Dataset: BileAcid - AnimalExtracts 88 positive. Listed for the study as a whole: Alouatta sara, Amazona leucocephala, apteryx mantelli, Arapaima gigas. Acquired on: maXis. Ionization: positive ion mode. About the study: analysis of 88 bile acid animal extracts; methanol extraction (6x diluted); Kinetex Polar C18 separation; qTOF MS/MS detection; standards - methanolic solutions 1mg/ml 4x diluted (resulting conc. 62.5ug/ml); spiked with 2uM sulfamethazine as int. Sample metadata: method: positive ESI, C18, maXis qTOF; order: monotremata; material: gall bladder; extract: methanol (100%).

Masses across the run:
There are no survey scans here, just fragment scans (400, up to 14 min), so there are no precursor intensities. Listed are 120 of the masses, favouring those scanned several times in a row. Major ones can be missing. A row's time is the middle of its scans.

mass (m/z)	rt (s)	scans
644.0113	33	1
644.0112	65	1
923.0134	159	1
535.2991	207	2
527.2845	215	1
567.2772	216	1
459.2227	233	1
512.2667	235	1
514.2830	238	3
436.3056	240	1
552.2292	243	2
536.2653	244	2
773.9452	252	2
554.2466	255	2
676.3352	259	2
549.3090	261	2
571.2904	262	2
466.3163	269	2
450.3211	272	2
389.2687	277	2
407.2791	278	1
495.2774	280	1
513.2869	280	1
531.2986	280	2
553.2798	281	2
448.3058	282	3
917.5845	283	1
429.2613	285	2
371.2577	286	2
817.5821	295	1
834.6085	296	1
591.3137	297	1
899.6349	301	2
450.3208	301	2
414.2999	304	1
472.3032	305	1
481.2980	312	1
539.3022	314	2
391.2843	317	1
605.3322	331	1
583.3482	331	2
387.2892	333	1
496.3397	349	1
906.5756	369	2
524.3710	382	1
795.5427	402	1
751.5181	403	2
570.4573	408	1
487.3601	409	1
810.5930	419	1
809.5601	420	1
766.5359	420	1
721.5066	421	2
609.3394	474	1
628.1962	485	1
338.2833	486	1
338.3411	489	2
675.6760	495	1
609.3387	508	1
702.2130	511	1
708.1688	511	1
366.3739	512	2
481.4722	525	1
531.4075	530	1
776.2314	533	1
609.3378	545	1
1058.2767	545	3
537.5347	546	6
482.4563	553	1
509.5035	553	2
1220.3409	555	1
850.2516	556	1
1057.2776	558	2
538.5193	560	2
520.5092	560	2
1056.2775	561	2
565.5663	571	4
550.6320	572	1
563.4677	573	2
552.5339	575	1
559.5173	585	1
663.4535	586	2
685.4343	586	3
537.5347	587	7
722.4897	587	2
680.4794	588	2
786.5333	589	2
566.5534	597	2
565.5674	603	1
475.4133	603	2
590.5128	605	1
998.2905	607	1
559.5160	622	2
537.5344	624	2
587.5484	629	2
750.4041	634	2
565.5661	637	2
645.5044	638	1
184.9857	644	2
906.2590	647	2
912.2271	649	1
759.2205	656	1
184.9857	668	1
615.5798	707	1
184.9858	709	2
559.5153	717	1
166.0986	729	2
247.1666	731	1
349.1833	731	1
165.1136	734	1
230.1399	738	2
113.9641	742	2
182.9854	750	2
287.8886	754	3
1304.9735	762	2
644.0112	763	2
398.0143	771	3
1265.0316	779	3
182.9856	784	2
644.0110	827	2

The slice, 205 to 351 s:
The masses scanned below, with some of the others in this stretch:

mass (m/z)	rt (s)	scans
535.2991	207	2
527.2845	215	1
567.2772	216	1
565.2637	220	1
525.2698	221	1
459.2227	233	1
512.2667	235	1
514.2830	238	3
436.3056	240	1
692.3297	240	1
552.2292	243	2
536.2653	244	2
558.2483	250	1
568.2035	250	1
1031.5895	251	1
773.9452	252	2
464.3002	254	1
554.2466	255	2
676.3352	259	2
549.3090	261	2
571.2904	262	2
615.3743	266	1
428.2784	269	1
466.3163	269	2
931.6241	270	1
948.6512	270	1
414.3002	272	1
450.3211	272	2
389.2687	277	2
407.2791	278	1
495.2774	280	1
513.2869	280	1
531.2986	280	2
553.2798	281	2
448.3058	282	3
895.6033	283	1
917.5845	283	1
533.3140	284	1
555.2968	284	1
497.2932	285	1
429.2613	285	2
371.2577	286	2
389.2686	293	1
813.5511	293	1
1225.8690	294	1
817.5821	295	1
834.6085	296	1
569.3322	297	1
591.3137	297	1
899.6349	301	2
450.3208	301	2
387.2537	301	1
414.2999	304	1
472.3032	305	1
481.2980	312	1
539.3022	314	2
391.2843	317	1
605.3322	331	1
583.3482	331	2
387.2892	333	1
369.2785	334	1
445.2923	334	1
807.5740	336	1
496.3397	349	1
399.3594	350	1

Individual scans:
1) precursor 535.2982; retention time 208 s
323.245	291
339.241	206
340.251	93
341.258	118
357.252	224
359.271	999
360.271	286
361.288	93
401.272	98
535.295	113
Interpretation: Unknown.

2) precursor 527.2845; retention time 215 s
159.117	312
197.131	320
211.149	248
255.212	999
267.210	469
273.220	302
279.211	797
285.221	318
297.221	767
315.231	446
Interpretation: Likely formula C27H42O10 ([M+H]+, ion C27H43O10+). Confidence 0.87. Likely class: Steroids and steroid derivatives.
Assigned peaks: 159.117: C12H15+; 267.210: C20H27+; 273.220: C19H29O+; 279.211: C21H27+; 285.221: C20H29O+; 297.221: C21H29O+; 315.231: C21H31O2+

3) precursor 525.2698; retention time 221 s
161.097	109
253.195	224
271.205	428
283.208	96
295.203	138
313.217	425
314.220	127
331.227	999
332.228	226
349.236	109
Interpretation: Likely formula C27H40O10 ([M+H]+, ion C27H41O10+). Confidence 0.90. Likely class: Steroids and steroid derivatives.
Possible structures (probability): CC12CC(=O)C3C(CCC4CC(OC5OC(C(=O)O)C(O)C(O)C5O)CCC43C)C1CCC2C(=O)CO as [M+H]+ 17%; Cortolone-3-glucuronide, CC12CC(OC3OC(C(=O)O)C(O)C(O)C3O)CCC1CCC1C2C(=O)CC2(C)C1CCC2(O)C(O)CO as [M+H-H2O]+ 11%; CC12CC(=O)C3C(CCC4CC(O)CCC43C)C1CCC2C(=O)COC1OC(C(=O)O)C(O)C(O)C1O as [M+H]+ 10%; something else 62%
Assigned peaks: 161.097: C11H13O+; 253.195: C19H25+; 271.205: C19H27O+; 313.217: C21H29O2+; 331.227: C21H31O3+; 349.236: C21H33O4+

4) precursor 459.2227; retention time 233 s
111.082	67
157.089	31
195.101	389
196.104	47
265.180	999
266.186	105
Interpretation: Tentative composition C22H35O10+. Confidence 0.56.
Assigned peaks: 195.101: C11H15O3+; 265.180: C16H25O3+

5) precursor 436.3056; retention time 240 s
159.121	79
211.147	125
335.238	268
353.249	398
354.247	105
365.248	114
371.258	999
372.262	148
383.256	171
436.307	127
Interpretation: Composition C25H42NO5+; not identified further. Confidence 0.96.
Assigned peaks: 211.147: C16H19+; 335.238: C24H31O+; 365.248: C25H33O2+; 371.258: C24H35O3+; 436.307: precursor

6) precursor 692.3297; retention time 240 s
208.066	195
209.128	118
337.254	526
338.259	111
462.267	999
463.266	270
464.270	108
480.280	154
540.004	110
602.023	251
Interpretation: Likely formula C32H53NO13S ([M+H]+, ion C32H54NO13S+). Confidence 0.93. Likely class: Steroids and steroid derivatives.
Possible structures for C32H53NO13S [M+H]+ (probability): CC(CCC(=O)NCCS(=O)(=O)O)C1CCC2C3C(O)CC4CC(OC5OC(C(=O)O)C(O)C(O)C5O)CCC4(C)C3CC(O)C12C (in silico) 17%; something else 83%
Assigned peaks: 462.267: C26H40NO4S+; 463.266: C30H39O2S+; 480.280: C22H42NO10+

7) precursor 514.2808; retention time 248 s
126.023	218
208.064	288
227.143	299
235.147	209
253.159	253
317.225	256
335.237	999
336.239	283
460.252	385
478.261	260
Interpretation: Tentatively 7-oxo-taurodeoxycholate, CC(CCC(=O)NCCS(=O)(=O)O)C1CCC2C3C(=O)CC4CC(O)CCC4(C)C3CC(O)C12C (C26H43NO7S, [M+H]+). Confidence 0.52. Likely class: Steroids and steroid derivatives.
Possible structures for C26H43NO7S [M+H]+ (probability): 7-oxo-taurodeoxycholate, CC(CCC(=O)NCCS(=O)(=O)O)C1CCC2C3C(=O)CC4CC(O)CCC4(C)C3CC(O)C12C 52%; something else 48%
Assigned peaks: 208.064: C7H14NO4S+; 227.143: C16H19O+; 235.147: C18H19+; 253.159: C18H21O+; 317.225: C24H29+; 335.237: C24H31O+; 460.252: C26H38NO4S+; 478.261: C26H40NO5S+

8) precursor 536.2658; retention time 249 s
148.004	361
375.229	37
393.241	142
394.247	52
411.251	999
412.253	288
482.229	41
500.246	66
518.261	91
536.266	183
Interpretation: [M+Na]+ of C26H43NO7S; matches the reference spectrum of CC(CCC(=O)NCCS(=O)(=O)O)C1CCC2C3C(O)CC4CC(=O)CCC4(C)C3CC(O)C12C.
Assigned peaks: 148.004: C2H7NNaO3S+; 411.251: C24H36NaO4+; 536.266: precursor

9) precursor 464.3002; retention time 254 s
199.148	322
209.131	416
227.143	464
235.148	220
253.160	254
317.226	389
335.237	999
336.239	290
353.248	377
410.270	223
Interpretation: Likely formula C26H41NO6 ([M+H]+, ion C26H42NO6+). Confidence 0.94. Likely class: Steroids and steroid derivatives.
Possible structures for C26H41NO6 [M+H]+ (probability): 7-oxo-glycodeoxycholate, CC(CCC(=O)NCC(=O)O)C1CCC2C3C(=O)CC4CC(O)CCC4(C)C3CC(O)C12C 49%; something else 51%
Assigned peaks: 199.148: C15H19+; 227.143: C16H19O+; 235.148: C18H19+; 317.226: C24H29+; 335.237: C24H31O+; 353.248: C24H33O2+; 410.270: C26H36NO3+

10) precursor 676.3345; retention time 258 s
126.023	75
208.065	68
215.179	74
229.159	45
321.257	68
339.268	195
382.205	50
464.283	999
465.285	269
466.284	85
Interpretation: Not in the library, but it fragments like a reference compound (CC(CCC(=O)O)C1CCC2C3CCC4CC(OC5OC(C(=O)O)C(O)C(O)C5O)CCC4(C)C3CC(O)C12C) offset by +107.0041 = +C2H5NO2S. Formula C32H53NO12S, [M+H]+. Most simply taurine added as an amide, position undetermined. Treat the relationship as a lead only.
Assigned peaks: 215.179: C16H23+; 229.159: C16H21O+; 321.257: C24H33+; 339.268: C24H35O+; 382.205: C20H32NO4S+; 464.283: C26H42NO4S+; 466.284: C22H44NO7S+

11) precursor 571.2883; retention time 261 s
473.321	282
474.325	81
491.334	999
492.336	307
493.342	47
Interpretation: Likely formula C27H48O9S ([M+Na]+, ion C27H48NaO9S+). Confidence 0.99. Likely class: Steroids and steroid derivatives.
Assigned peaks: 491.334: C27H48NaO6+

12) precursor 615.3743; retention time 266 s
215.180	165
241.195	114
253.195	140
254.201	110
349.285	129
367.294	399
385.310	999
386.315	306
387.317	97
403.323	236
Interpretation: Likely formula C32H54O11 ([M+H]+, ion C32H55O11+). Confidence 0.79. Likely class: Steroids and steroid derivatives.
Assigned peaks: 215.180: C16H23+; 241.195: C18H25+; 253.195: C19H25+; 385.310: C26H41O2+

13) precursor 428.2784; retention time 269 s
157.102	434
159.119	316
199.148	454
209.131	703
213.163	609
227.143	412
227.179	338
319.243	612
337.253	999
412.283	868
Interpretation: Tentative composition C26H38NO4+. This ion alone may not settle the call. Confidence 0.67.
Assigned peaks: 157.102: C12H13+; 199.148: C15H19+; 213.163: C16H21+; 227.143: C16H19O+; 227.179: C17H23+; 319.243: C24H31+; 337.253: C24H33O+

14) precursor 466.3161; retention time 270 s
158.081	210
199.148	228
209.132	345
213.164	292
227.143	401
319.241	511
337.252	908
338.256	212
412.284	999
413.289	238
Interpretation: Level 2: glycocholic acid | C26H43NO6 | [M+H]+ | C1CC(C(C)CCC(=O)NCC(=O)O)C2(C)C(O)CC3C(C(O)CC4CC(O)CCC43C)C12. Class: Lipids and lipid-like molecules > Steroids and steroid derivatives.
Assigned peaks: 158.081: C7H12NO3+ (*C(C)CCC(=O)NCC(=O)O); 199.148: C15H19+; 209.132: C16H17+; 213.164: C16H21+; 227.143: C16H19O+; 319.241: C24H31+; 337.252: C24H33O+; 412.284: C26H38NO3+

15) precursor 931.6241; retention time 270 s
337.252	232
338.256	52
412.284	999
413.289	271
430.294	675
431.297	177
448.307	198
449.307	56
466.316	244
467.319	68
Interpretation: Comes out with scan 14, and the two masses fit one molecule, C26H43NO6, as [M+H]+ there and [2M+H]+ here. So this ion is probably C52H87N2O12+.
Assigned peaks: 337.252: C24H33O+; 412.284: C26H38NO3+; 430.294: C26H40NO4+; 448.307: C26H42NO5+; 466.316: C26H44NO6+

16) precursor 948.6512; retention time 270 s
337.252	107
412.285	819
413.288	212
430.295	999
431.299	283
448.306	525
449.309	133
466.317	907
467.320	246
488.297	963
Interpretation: Appears at about the same time as scan 14, and together they fit one molecule, C26H43NO6, as [M+H]+ there and [2M+NH4]+ here. Likely glycocholic acid, CC(CCC(=O)NCC(=O)O)C1CCC2C3C(O)CC4CC(O)CCC4(C)C3CC(O)C12C (C26H43NO6, [2M+NH4]+). Confidence 0.81. Likely class: Steroids and steroid derivatives. This ion alone may not settle the call.
Assigned peaks: 337.252: C24H33O+; 412.285: C26H38NO3+; 430.295: C26H40NO4+; 448.306: C26H42NO5+; 466.317: C26H44NO6+

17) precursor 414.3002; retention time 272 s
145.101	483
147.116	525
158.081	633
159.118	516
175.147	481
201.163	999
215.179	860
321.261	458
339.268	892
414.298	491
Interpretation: Composition C26H40NO3+; not identified further. Confidence 1.00. Likely class: Steroids and steroid derivatives. Possibly formed in the source.
Assigned peaks: 145.101: C11H13+; 147.116: C11H15+; 158.081: C7H12NO3+; 159.118: C12H15+; 201.163: C15H21+; 215.179: C16H23+; 339.268: C24H35O+; 414.298: precursor

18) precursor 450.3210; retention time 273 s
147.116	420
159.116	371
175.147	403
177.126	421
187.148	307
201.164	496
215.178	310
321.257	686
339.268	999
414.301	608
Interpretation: [M+H]+ of C26H43NO5. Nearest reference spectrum Glycoursodeoxycholic acid, CC(CCC(=O)NCC(=O)O)C1CCC2C3C(O)CC4CC(O)CCC4(C)C3CCC12C; the fit is partial, so an isomer is as likely. The spectrum does not separate it from glycodeoxycholic acid (CC(CCC(=O)NCC(=O)O)C1CCC2C3CCC4CC(O)CCC4(C)C3CC(O)C12C). (Lipids and lipid-like molecules / Steroids and steroid derivatives).
Assigned peaks: 147.116: C11H15+; 159.116: C12H15+; 187.148: C14H19+; 201.164: C15H21+; 215.178: C16H23+; 321.257: C24H33+; 339.268: C24H35O+; 414.301: C26H40NO3+

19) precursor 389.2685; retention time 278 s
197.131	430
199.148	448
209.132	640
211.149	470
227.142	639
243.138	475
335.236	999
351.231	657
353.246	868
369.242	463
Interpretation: Likely 7-Ketodeoxycholic acid, CC(CCC(=O)O)C1CCC2C3C(=O)CC4CC(O)CCC4(C)C3CC(O)C12C (C24H38O5, [M+H-H2O]+). Confidence 0.70. Likely class: Steroids and steroid derivatives.
Possible structures (probability): 7-Ketodeoxycholic acid, CC(CCC(=O)O)C1CCC2C3C(=O)CC4CC(O)CCC4(C)C3CC(O)C12C as [M+H-H2O]+ 70%; 3alpha,12alpha-Dihydroxy-5beta-chola-7,14-dien-24-oic Acid, CC(CCC(=O)O)C1CC=C2C3=CCC4CC(O)CCC4(C)C3CC(O)C21C as [M+H]+ 7%; something else 23%
Assigned peaks: 197.131: C15H17+; 199.148: C15H19+; 209.132: C16H17+; 227.142: C16H19O+; 243.138: C16H19O2+; 335.236: C24H31O+

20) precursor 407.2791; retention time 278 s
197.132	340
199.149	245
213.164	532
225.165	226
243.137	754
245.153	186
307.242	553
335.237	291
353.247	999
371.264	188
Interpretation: 3-alpha-7-beta-12-keto, C24H38O5, [M+H]+, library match (level 2). SMILES CC(CCC(=O)O)C1CCC2C3C(O)CC4CC(O)CCC4(C)C3CC(=O)C12C. (Lipids and lipid-like molecules / Steroids and steroid derivatives).
Assigned peaks: 197.132: C15H17+; 213.164: C16H21+; 245.153: C16H21O2+; 307.242: C23H31+; 335.237: C24H31O+; 353.247: C24H33O2+

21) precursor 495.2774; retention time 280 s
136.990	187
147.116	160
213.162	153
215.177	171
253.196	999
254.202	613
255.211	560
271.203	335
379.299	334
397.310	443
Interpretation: By mass alone: 147.116 C11H15+.

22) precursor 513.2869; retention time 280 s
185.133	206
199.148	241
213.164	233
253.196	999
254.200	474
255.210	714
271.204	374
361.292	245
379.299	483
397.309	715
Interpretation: Tentative composition C27H45O7S+. This ion alone may not settle the call.

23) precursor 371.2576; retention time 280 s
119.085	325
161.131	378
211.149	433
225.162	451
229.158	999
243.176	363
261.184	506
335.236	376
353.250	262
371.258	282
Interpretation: Composition C24H35O3+; not identified further. Possibly formed in the source. Confidence 1.00.
Assigned peaks: 119.085: C9H11+; 161.131: C12H17+; 211.149: C16H19+; 229.158: C16H21O+; 261.184: C17H25O2+; 335.236: C24H31O+; 371.258: precursor

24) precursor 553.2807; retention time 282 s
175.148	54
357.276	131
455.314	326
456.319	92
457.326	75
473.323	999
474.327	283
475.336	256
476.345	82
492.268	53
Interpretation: Likely formula C27H46O8S ([M+Na]+, ion C27H46NaO8S+). Confidence 0.92. Likely class: Steroids and steroid derivatives.
Assigned peaks: 175.148: C13H19+; 357.276: C22H38NaO2+; 455.314: C27H44NaO4+; 473.323: C27H46NaO5+

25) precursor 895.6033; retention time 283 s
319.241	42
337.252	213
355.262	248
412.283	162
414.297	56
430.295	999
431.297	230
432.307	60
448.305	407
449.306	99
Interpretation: Composition C52H83N2O10+; not identified further. Confidence 0.93. Likely class: Steroids and steroid derivatives.
Assigned peaks: 337.252: C24H33O+; 355.262: C24H35O2+; 412.283: C26H38NO3+; 430.295: C26H40NO4+; 448.305: C26H42NO5+

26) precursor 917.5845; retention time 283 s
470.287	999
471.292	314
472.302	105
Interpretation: Tentative composition C52H82N2NaO10+. Confidence 0.72.
Assigned peaks: 470.287: C26H41NNaO5+; 472.302: C26H43NNaO5+

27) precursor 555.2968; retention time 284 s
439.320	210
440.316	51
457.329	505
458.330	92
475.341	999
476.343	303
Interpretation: Likely formula C27H48O8S ([M+Na]+, ion C27H48NaO8S+). Confidence 0.98. Likely class: Steroids and steroid derivatives.
Assigned peaks: 457.329: C27H46NaO4+; 475.341: C27H48NaO5+

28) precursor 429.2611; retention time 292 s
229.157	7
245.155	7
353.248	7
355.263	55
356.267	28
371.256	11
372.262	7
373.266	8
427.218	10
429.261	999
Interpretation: Tentatively 3-Dehydrocholic acid, CC(CCC(=O)O)C1CCC2C3C(O)CC4CC(=O)CCC4(C)C3CC(O)C12C or a related isomer (C24H38O5, [M+Na]+). Confidence 0.62.
Possible structures for C24H38O5 [M+Na]+ (probability): 3-Dehydrocholic acid, CC(CCC(=O)O)C1CCC2C3C(O)CC4CC(=O)CCC4(C)C3CC(O)C12C 38%; CC(CCC(=O)O)C1CCC2C3CCC4CC(O)CC(=O)C4(C)C3CC(O)C12C 4%; CC(CCC(=O)O)C1CC(O)C2=C3CCC4CC(O)CCC4(C)C3CC(O)C21C 3%; something else 55%
Assigned peaks: 229.157: C14H22NaO+; 353.248: C24H33O2+; 355.263: C24H35O2+; 356.267: C22H37NaO2+•; 429.261: precursor

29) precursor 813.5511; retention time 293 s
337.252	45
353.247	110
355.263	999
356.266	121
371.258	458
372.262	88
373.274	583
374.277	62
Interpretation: Tentatively 3-Dehydrocholic acid, CC(CCC(=O)O)C1CCC2C3C(O)CC4CC(=O)CCC4(C)C3CC(O)C12C or a related isomer (C24H38O5, [2M+H]+). This ion alone may not settle the call. Confidence 0.53.
Assigned peaks: 337.252: C24H33O+; 353.247: C24H33O2+; 355.263: C24H35O2+; 371.258: C24H35O3+; 373.274: C24H37O3+

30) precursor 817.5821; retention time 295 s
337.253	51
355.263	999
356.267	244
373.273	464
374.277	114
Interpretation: Composition C48H81O10+; not identified further. Confidence 1.00. Likely class: Steroids and steroid derivatives.
Assigned peaks: 337.253: C24H33O+; 355.263: C24H35O2+; 373.273: C24H37O3+

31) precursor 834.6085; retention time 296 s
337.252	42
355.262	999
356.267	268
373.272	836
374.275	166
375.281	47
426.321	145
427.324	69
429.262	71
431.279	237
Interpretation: Composition C48H84NO10+; not identified further. Confidence 0.97. Likely class: Steroids and steroid derivatives.
Assigned peaks: 337.252: C24H33O+; 355.262: C24H35O2+; 373.272: C24H37O3+; 426.321: C24H44NO5+; 429.262: C26H37O5+; 431.279: C26H39O5+

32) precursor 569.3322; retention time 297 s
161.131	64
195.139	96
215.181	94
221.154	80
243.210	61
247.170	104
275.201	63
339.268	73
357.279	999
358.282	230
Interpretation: CC(CCC(=O)O)C1CCC2C3C(O)CC4CC(OC5OC(C(=O)O)C(O)C(O)C5O)CCC4(C)C3CCC12C or a close isomer (C30H48O10, [M+H]+). Confidence 0.93. Likely class: Steroids and steroid derivatives.
Assigned peaks: 221.154: C14H21O2+; 243.210: C18H27+; 247.170: C16H23O2+; 275.201: C18H27O2+; 339.268: C24H35O+; 357.279: C24H37O2+

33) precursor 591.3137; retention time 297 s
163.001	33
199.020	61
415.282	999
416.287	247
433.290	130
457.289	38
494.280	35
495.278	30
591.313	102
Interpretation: Appears at about the same time as scan 32, and the two masses fit one molecule, C30H48O10, as [M+H]+ there and [M+Na]+ here. Likely CC(CCC(=O)O)C1CCC2C3C(O)CC4CC(OC5OC(C(=O)O)C(O)C(O)C5O)CCC4(C)C3CCC12C or a close isomer (C30H48O10, [M+Na]+). Confidence 0.88. Likely class: Steroids and steroid derivatives. This ion alone may not settle the call.
Assigned peaks: 415.282: C24H40NaO4+; 591.313: precursor

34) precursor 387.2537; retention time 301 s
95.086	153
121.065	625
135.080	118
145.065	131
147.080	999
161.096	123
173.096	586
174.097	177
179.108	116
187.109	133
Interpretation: Likely formula C24H34O4 ([M+H]+, ion C24H35O4+). Confidence 0.93. Likely class: Steroids and steroid derivatives.
Possible structures for C24H34O4 [M+H]+ (probability): 7alpha-Hydroxy-3-oxochola-1,4-dien-24-oic Acid, CC(CCC(=O)O)C1CCC2C3C(O)CC4=CC(=O)C=CC4(C)C3CCC12C 17%; CC12C=CC(=O)C=C1CCC1C2CCC2(C)C(C(CO)CCC(=O)O)CCC12 6%; something else 77%
Assigned peaks: 95.086: C7H11+; 121.065: C8H9O+; 135.080: C9H11O+; 145.065: C10H9O+; 147.080: C10H11O+; 161.096: C11H13O+; 173.096: C12H13O+

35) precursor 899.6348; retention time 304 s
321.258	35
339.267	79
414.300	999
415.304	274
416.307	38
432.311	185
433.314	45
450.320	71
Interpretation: Composition C52H87N2O10+; not identified further. Confidence 1.00. Likely class: Steroids and steroid derivatives.
Assigned peaks: 339.267: C24H35O+; 414.300: C26H40NO3+; 432.311: C26H42NO4+; 450.320: C26H44NO5+

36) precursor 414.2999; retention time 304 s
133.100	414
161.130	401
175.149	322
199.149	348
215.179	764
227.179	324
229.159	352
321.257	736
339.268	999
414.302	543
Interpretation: Composition C26H40NO3+; not identified further. Confidence 1.00. Likely class: Steroids and steroid derivatives. Possibly formed in the source.
Assigned peaks: 175.149: C13H19+; 215.179: C16H23+; 227.179: C17H23+; 229.159: C16H21O+; 321.257: C24H33+; 339.268: C24H35O+; 414.302: precursor

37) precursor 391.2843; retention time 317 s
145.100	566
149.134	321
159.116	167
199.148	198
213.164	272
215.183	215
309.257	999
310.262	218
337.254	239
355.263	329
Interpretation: Tentatively CC(CCC(=O)O)C1CCC2C3CC(=O)C4CC(O)CCC4(C)C3CCC12C or a related isomer (C24H38O4, [M+H]+). Confidence 0.55. Likely class: Steroids and steroid derivatives. A better scan would help confirm this.
Possible structures for C24H38O4 [M+H]+ (probability): CC(CCC(=O)O)C1CCC2C3CC(=O)C4CC(O)CCC4(C)C3CCC12C 25%; 3a,7k-chenodeoxy-cholic-acid, CC(CCC(=O)O)C1CCC2C3C(=O)CC4CC(O)CCC4(C)C3CCC12C 5%; 3beta-Hydroxy-11-oxo-5beta-cholan-24-oic Acid, CC(CCC(=O)O)C1CCC2C3CCC4CC(O)CCC4(C)C3C(=O)CC12C 4%; something else 66%
Assigned peaks: 145.100: C11H13+; 159.116: C12H15+; 199.148: C15H19+; 213.164: C16H21+; 309.257: C23H33+; 355.263: C24H35O2+

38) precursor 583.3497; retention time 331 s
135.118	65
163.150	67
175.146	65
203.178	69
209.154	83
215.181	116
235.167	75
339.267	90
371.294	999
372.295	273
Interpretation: Likely formula C31H50O10 ([M+H]+, ion C31H51O10+). A better scan would help confirm this. Confidence 0.82.
Assigned peaks: 209.154: C13H21O2+; 339.267: C24H35O+; 371.294: C25H39O2+

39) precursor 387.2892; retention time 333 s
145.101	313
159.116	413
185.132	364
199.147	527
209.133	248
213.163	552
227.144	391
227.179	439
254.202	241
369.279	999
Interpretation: Cholic Acid, Methyl Ester, COC(=O)CCC(C)C1CCC2C3C(O)CC4CC(O)CCC4(C)C3CC(O)C12C; C25H42O5, [M+H-2H2O]+. No standard was run. Confidence 0.91. Likely class: Steroids and steroid derivatives.
Possible structures for C25H42O5 [M+H-2H2O]+ (probability): Cholic Acid, Methyl Ester, COC(=O)CCC(C)C1CCC2C3C(O)CC4CC(O)CCC4(C)C3CC(O)C12C 91%; something else 9%
Assigned peaks: 145.101: C11H13+; 185.132: C14H17+; 199.147: C15H19+; 209.133: C16H17+; 213.163: C16H21+; 227.144: C16H19O+; 227.179: C17H23+; 254.202: C19H26+•; 369.279: C25H37O2+

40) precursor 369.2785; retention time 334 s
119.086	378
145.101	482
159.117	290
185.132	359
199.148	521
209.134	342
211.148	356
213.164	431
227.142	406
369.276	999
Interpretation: Formula candidates: C25H37O2+ 0.65. Under C25H37O2+: fragment formulas: 227.142 C16H19O+, 213.164 C16H21+, 211.148 C16H19+, 199.148 C15H19+, 185.132 C14H17+, 159.117 C12H15+, 145.101 C11H13+, 119.086 C9H11+.

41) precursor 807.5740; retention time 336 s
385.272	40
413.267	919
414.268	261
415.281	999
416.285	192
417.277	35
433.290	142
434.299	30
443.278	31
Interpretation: Composition C48H80NaO8+; not identified further. Confidence 0.96. Likely class: Steroids and steroid derivatives.
Assigned peaks: 413.267: C24H38NaO4+; 415.281: C24H40NaO4+; 433.290: C33H37+

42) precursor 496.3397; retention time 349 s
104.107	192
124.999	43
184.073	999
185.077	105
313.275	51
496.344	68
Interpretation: LPC 16:0, C24H50NO7P, [M+H]+; lysophosphatidylcholine by its class-specific fragments.
Assigned peaks: 104.107: C5H14NO+; 124.999: C2H6O4P+; 184.073: C5H15NO4P+; 496.344: precursor

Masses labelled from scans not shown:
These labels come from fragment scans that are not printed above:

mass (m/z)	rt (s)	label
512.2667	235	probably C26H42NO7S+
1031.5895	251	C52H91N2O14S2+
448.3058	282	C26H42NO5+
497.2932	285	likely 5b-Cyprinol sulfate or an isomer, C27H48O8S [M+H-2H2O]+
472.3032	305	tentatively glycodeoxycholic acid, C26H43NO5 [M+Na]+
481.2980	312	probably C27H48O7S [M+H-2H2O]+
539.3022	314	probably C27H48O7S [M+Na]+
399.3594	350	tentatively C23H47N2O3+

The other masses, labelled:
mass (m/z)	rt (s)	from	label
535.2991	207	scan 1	unassigned
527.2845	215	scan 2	probably C27H42O10 [M+H]+
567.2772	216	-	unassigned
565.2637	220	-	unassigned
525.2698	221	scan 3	probably C27H40O10 [M+H]+
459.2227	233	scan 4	tentatively C22H35O10+
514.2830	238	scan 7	tentatively 7-oxo-taurodeoxycholate, C26H43NO7S [M+H]+
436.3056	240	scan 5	C25H42NO5+
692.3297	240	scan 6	probably C32H53NO13S [M+H]+
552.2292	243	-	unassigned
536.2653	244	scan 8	putatively CC(CCC(=O)NCCS(=O)(=O)O)C1CCC2C3C(O)CC4CC(=O)CCC4(C)C3CC(O)C12C, C26H43NO7S [M+Na]+
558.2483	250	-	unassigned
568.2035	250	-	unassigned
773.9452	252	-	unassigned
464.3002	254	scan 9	probably C26H41NO6 [M+H]+
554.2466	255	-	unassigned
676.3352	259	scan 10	probably C32H53NO12S [M+H]+
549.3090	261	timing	probably [M+H]+ of the molecule that gives 571.2904 (C27H48O9S)
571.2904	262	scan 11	probably C27H48O9S [M+Na]+
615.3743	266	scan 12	probably C32H54O11 [M+H]+
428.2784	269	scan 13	tentatively C26H38NO4+
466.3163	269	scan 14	putatively glycocholic acid, C26H43NO6 [M+H]+
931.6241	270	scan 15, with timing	probably [2M+H]+ of the molecule that gives 466.3163 (putatively glycocholic acid)
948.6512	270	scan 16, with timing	probably [2M+NH4]+ of the molecule that gives 466.3163 (putatively glycocholic acid)
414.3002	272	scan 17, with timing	probably [M+H-2H2O]+ of the molecule that gives 450.3211 (tentatively Glycoursodeoxycholic acid or an isomer)
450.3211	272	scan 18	tentatively Glycoursodeoxycholic acid or an isomer, C26H43NO5 [M+H]+
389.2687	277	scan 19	likely 7-Ketodeoxycholic acid, C24H38O5 [M+H-H2O]+
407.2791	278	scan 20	putatively 3-alpha-7-beta-12-keto, C24H38O5 [M+H]+
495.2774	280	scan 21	unassigned
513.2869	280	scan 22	tentatively C27H45O7S+
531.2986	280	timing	probably [M+H]+ of the molecule that gives 553.2798 (C27H46O8S)
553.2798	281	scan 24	probably C27H46O8S [M+Na]+
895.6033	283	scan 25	C52H83N2O10+
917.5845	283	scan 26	tentatively C52H82N2NaO10+
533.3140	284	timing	probably [M+H]+ of the molecule that gives 497.2932 (likely 5b-Cyprinol sulfate or an isomer)
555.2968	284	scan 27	probably C27H48O8S [M+Na]+
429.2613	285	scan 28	tentatively 3-Dehydrocholic acid or an isomer, C24H38O5 [M+Na]+
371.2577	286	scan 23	C24H35O3+
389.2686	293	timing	probably [M+H-H2O]+ of the molecule that gives 813.5511 (tentatively 3-Dehydrocholic acid or an isomer)
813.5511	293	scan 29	tentatively 3-Dehydrocholic acid or an isomer, C24H38O5 [2M+H]+
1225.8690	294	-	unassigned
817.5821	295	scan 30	C48H81O10+
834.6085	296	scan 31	C48H84NO10+
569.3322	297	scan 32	CC(CCC(=O)O)C1CCC2C3C(O)CC4CC(OC5OC(C(=O)O)C(O)C(O)C5O)CCC4(C)C3CCC12C or an isomer, C30H48O10 [M+H]+
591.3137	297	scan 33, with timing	probably [M+Na]+ of the molecule that gives 569.3322 (C30H48O10)
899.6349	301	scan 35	C52H87N2O10+
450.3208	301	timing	probably [M+H]+ of the molecule that gives 472.3032 (tentatively glycodeoxycholic acid)
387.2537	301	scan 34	probably C24H34O4 [M+H]+
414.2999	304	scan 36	C26H40NO3+
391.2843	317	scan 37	tentatively CC(CCC(=O)O)C1CCC2C3CC(=O)C4CC(O)CCC4(C)C3CCC12C or an isomer, C24H38O4 [M+H]+
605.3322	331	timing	probably [M+Na]+ of the molecule that gives 583.3482 (C31H50O10)
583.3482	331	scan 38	probably C31H50O10 [M+H]+
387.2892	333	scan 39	Cholic Acid, Methyl Ester, C25H42O5 [M+H-2H2O]+
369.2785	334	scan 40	unassigned
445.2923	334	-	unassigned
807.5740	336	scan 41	C48H80NaO8+
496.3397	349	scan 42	LPC 16:0, C24H50NO7P [M+H]+

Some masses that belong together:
- At 262 s, 2 masses probably come from one molecule, C27H48O9S: 571.2904 [M+Na]+ and 549.3090 [M+H]+.
- At 269 s, 3 masses probably come from one molecule, putatively glycocholic acid (C26H43NO6): 466.3163 [M+H]+, 931.6241 [2M+H]+ and 948.6512 [2M+NH4]+.
- At 272 s, 2 masses probably come from one molecule, tentatively Glycoursodeoxycholic acid or an isomer (C26H43NO5): 450.3211 [M+H]+ and 414.3002 [M+H-2H2O]+.
- At 281 s, 2 masses probably come from one molecule, C27H46O8S: 553.2798 [M+Na]+ and 531.2986 [M+H]+.
- At 285 s, 2 masses probably come from one molecule, likely 5b-Cyprinol sulfate or an isomer (C27H48O8S): 497.2932 [M+H-2H2O]+ and 533.3140 [M+H]+.
- At 293 s, 2 masses probably come from one molecule, tentatively 3-Dehydrocholic acid or an isomer (C24H38O5): 813.5511 [2M+H]+ and 389.2686 [M+H-H2O]+.
- At 297 s, 2 masses probably come from one molecule, CC(CCC(=O)O)C1CCC2C3C(O)CC4CC(OC5OC(C(=O)O)C(O)C(O)C5O)CCC4(C)C3CCC12C or an isomer (C30H48O10): 569.3322 [M+H]+ and 591.3137 [M+Na]+.
- At 305 s, 2 masses probably come from one molecule, tentatively glycodeoxycholic acid (C26H43NO5): 472.3032 [M+Na]+ and 450.3208 [M+H]+.
- At 331 s, 2 masses probably come from one molecule, C31H50O10: 583.3482 [M+H]+ and 605.3322 [M+Na]+.